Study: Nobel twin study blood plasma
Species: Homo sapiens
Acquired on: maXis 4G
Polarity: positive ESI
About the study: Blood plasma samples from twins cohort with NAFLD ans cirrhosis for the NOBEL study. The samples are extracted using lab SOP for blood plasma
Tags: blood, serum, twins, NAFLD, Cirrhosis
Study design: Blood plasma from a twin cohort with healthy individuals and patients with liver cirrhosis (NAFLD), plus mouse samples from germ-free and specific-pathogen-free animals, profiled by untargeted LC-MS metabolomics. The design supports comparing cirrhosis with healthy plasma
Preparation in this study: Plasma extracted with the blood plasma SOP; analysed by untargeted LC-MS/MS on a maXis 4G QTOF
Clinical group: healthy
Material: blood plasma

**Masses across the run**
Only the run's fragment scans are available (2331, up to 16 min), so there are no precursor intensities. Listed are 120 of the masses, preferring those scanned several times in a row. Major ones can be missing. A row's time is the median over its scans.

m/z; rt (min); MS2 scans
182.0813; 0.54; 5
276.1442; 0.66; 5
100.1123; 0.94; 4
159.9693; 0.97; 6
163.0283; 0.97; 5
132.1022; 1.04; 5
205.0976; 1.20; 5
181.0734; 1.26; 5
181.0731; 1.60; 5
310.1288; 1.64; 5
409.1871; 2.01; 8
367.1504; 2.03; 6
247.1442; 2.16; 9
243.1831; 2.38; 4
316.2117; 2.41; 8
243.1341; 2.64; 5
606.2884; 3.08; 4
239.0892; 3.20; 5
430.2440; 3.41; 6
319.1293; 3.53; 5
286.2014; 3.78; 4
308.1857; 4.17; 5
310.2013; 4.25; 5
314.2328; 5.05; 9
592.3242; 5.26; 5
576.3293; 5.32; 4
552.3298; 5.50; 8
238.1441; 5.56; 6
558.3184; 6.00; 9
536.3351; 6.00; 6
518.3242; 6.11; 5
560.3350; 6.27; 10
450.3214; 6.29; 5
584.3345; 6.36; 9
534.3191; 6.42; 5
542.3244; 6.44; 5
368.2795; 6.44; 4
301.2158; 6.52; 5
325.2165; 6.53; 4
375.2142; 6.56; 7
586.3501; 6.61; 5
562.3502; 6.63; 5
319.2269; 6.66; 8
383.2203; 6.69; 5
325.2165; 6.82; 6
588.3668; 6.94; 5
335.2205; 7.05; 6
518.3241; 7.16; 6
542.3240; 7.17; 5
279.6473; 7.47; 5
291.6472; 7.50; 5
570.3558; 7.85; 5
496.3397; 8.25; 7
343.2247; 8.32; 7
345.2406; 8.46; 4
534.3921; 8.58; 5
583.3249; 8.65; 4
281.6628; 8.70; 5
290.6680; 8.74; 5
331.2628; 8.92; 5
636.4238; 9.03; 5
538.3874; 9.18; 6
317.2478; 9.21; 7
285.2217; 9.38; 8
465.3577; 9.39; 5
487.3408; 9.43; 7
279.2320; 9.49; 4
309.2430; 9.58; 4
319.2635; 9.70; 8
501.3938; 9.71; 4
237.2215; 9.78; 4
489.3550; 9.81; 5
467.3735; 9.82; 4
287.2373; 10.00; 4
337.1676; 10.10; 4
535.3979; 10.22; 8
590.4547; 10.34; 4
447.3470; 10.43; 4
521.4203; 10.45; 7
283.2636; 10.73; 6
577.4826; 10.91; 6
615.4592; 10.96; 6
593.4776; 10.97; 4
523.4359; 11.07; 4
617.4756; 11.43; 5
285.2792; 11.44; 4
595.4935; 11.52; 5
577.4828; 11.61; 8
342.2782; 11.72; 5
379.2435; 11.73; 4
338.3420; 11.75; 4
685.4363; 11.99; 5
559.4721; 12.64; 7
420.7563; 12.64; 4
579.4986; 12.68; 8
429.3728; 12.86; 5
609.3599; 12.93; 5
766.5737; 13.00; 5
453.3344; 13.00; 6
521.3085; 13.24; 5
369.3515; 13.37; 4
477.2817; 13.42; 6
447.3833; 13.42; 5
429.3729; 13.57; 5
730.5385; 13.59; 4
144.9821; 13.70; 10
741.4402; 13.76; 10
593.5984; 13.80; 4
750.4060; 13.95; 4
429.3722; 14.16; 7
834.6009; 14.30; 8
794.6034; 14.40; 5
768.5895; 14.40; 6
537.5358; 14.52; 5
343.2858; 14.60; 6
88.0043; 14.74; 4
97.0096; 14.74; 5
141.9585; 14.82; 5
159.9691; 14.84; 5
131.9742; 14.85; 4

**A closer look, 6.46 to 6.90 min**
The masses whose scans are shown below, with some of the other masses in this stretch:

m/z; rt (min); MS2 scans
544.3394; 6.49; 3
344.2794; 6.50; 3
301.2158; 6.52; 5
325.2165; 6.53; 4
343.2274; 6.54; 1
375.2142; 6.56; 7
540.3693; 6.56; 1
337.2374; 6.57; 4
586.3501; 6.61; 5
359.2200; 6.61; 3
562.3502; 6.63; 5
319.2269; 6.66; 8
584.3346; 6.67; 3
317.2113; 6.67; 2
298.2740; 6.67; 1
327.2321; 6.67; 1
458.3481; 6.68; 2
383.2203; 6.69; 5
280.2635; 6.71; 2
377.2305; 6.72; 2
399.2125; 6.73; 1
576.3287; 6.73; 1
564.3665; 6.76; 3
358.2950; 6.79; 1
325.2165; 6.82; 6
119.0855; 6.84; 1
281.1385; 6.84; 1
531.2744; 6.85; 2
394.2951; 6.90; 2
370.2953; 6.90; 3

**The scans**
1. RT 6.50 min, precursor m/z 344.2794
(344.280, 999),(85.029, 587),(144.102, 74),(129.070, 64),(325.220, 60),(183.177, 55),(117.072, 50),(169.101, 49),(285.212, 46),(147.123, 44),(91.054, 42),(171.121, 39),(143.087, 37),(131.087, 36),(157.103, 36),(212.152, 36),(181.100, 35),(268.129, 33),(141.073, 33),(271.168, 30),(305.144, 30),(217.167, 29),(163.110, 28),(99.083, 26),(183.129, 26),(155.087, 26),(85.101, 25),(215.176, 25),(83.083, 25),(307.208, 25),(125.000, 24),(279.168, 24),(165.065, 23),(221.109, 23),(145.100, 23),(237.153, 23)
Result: The ion is C19H38NO4+. (p = 0.99)

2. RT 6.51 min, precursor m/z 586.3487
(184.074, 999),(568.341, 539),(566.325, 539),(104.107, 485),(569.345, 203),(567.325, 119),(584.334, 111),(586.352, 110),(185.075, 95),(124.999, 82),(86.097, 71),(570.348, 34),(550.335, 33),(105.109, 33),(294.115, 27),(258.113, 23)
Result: Ion C30H53NO8P+, likely [M+H]+ of C30H52NO8P; structure open. (p = 0.90) Likely class: Glycerophospholipids.

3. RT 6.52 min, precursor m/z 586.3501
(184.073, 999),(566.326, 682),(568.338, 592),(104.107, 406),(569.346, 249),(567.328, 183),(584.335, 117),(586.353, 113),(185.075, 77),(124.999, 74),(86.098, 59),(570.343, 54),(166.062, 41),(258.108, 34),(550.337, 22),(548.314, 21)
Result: Ion C30H53NO8P+, likely [M+H]+ of C30H52NO8P; structure open. (p = 0.90)

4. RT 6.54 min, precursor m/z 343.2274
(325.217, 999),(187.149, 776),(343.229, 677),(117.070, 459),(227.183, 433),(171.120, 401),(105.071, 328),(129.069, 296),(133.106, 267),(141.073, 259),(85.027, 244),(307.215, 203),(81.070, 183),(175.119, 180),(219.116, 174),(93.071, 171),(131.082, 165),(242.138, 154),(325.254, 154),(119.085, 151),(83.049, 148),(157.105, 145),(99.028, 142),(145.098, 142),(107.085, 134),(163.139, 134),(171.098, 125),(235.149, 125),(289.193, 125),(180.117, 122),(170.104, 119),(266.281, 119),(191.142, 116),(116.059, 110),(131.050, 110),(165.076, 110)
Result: Losses from the precursor: H2O to 325.217. Low-mass fragments fit 129.069 C10H9+, 119.085 C9H11+, 117.070 C9H9+, 83.049 C5H7O+, 81.070 C6H9+.

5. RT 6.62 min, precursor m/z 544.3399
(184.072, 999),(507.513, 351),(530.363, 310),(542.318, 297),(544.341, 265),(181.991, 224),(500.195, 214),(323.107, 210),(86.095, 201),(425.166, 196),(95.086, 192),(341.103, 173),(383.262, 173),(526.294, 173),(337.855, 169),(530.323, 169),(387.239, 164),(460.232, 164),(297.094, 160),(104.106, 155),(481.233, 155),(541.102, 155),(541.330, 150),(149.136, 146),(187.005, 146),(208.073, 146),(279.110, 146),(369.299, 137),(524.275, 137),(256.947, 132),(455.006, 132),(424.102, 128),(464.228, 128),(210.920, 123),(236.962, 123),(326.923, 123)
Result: lysophosphatidylcholine; LPC 20:4; C28H50NO7P; [M+H]+. The chain is known only by its carbons and double bonds.

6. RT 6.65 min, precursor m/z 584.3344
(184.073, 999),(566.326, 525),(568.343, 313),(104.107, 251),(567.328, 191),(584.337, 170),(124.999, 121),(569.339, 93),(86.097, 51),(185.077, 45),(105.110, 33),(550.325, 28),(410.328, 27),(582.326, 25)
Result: Ion C30H51NO8P+, likely [M+H]+ of C30H50NO8P; structure open. (p = 0.93)

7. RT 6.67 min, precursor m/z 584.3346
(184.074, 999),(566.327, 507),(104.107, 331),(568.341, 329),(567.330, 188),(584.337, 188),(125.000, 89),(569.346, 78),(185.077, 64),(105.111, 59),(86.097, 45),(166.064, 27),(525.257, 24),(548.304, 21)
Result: Ion C30H51NO8P+, likely [M+H]+ of C30H50NO8P; structure open. (p = 0.94)

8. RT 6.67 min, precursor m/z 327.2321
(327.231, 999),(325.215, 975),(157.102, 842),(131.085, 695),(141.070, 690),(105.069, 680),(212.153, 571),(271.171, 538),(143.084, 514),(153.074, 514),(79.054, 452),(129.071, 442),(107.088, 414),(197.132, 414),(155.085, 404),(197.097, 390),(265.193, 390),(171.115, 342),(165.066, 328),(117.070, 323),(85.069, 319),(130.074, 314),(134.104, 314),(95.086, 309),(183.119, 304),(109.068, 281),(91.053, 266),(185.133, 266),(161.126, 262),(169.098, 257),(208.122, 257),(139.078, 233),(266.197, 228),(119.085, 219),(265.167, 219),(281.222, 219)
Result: The ion is C22H31O2+.

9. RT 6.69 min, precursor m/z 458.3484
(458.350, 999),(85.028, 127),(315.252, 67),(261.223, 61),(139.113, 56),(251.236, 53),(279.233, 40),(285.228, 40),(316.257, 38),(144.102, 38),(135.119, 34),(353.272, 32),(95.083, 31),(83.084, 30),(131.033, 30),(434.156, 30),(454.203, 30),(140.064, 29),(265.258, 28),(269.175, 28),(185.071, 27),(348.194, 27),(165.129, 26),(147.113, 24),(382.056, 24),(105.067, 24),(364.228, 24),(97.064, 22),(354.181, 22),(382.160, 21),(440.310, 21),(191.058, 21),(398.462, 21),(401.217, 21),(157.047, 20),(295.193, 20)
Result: Level 3: CAR 18:1;O2 | C25H47NO6 | [M+H]+.

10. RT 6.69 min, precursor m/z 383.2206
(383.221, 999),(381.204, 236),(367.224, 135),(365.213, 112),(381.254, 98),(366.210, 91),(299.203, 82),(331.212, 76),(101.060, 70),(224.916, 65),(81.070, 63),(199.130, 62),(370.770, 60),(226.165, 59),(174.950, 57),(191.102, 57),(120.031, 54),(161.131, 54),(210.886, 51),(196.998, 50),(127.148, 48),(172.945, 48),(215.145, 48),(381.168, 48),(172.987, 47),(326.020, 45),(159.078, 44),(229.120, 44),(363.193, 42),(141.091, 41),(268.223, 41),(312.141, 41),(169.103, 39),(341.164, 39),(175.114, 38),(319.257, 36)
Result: Tentative composition C22H32NaO4+. This scan alone may not settle the call.

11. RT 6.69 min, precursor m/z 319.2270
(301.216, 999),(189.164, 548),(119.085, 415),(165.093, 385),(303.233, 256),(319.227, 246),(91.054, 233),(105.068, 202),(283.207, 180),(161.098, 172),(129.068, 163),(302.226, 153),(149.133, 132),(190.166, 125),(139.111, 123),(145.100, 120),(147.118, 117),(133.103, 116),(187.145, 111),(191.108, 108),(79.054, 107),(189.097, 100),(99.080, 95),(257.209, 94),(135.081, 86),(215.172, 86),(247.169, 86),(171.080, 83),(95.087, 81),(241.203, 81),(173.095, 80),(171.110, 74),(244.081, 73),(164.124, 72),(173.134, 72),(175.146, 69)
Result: The ion is C20H31O3+. (p = 1.00)

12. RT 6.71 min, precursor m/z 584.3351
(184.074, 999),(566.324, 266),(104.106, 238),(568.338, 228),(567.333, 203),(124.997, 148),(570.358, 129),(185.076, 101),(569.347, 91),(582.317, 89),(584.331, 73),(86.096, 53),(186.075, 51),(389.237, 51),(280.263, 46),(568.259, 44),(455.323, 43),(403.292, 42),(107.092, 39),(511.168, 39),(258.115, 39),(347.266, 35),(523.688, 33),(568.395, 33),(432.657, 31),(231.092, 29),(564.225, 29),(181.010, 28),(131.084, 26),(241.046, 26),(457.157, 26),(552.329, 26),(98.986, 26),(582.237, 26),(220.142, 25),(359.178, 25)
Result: Ion C30H51NO8P+, likely [M+H]+ of C30H50NO8P; structure open. (p = 0.90) Likely class: Glycerophospholipids.

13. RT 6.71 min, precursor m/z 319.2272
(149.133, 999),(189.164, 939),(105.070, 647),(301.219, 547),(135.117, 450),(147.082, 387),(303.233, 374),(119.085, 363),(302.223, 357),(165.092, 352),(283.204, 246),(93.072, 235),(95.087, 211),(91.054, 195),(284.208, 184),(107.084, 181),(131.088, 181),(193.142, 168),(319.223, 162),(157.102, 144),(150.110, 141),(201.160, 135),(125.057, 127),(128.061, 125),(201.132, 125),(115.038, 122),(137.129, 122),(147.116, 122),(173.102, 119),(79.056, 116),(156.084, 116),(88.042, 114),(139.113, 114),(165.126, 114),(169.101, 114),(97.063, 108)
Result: The ion is C20H31O3+. (p = 1.00)

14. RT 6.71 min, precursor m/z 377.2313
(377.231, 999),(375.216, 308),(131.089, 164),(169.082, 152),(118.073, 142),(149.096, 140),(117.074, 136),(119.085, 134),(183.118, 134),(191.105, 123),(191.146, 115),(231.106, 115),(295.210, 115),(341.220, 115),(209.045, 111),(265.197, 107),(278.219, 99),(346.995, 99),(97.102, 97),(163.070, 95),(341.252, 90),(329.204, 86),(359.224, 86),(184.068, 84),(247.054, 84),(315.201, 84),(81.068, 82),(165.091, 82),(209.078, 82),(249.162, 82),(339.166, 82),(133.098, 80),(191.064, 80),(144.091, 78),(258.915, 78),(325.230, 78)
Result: Tentative composition C20H34NaO5+. This scan alone may not settle the call.

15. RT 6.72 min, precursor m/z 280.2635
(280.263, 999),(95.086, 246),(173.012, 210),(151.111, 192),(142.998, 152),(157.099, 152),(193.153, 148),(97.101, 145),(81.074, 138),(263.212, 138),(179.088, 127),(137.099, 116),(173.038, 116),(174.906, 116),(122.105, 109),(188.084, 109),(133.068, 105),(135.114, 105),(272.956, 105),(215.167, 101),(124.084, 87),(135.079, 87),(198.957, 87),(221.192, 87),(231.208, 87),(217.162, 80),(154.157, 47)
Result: Tentative composition C18H34NO+. Some main peaks are unassigned, so the spectrum may be mixed.

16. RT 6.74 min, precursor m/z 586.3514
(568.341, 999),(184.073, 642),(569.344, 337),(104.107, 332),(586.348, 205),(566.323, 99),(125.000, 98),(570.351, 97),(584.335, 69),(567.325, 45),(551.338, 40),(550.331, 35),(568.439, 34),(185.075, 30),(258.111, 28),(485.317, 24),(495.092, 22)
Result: Ion C30H53NO8P+, likely [M+H]+ of C30H52NO8P; structure open. (p = 0.88) Likely class: Glycerophospholipids.

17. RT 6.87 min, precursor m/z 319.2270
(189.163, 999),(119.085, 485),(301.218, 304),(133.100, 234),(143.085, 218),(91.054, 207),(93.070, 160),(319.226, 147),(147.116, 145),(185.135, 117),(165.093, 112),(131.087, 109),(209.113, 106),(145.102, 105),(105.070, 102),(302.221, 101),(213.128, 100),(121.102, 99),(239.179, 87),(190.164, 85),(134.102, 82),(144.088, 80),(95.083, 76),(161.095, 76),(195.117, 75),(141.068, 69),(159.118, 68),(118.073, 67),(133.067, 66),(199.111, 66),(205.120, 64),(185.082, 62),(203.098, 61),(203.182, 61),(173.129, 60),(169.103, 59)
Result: The ion is C20H31O3+. (p = 1.00)

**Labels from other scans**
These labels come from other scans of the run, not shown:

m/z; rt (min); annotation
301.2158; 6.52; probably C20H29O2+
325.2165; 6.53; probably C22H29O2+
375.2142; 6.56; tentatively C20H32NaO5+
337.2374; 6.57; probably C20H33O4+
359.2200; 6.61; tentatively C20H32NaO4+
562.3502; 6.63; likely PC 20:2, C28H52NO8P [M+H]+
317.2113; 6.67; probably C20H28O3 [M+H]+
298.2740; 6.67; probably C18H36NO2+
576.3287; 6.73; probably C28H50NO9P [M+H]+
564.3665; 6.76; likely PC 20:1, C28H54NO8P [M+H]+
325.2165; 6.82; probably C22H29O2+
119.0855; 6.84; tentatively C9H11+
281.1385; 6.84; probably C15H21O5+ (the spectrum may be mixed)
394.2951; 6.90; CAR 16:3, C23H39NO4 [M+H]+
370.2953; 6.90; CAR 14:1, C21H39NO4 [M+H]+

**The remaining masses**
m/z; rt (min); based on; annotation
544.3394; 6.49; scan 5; LPC 20:4, C28H50NO7P [M+H]+
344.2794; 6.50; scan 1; C19H38NO4+
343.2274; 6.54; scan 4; no label
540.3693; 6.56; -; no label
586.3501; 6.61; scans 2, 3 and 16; probably C30H52NO8P [M+H]+
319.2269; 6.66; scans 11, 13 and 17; C20H31O3+
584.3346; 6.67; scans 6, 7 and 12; probably C30H50NO8P [M+H]+
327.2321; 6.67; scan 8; probably C22H31O2+
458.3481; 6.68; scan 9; CAR 18:1;O2, C25H47NO6 [M+H]+
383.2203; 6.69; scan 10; tentatively C22H32NaO4+
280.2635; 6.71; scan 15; tentatively C18H34NO+ (the spectrum may be mixed)
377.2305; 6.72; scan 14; tentatively C20H34NaO5+
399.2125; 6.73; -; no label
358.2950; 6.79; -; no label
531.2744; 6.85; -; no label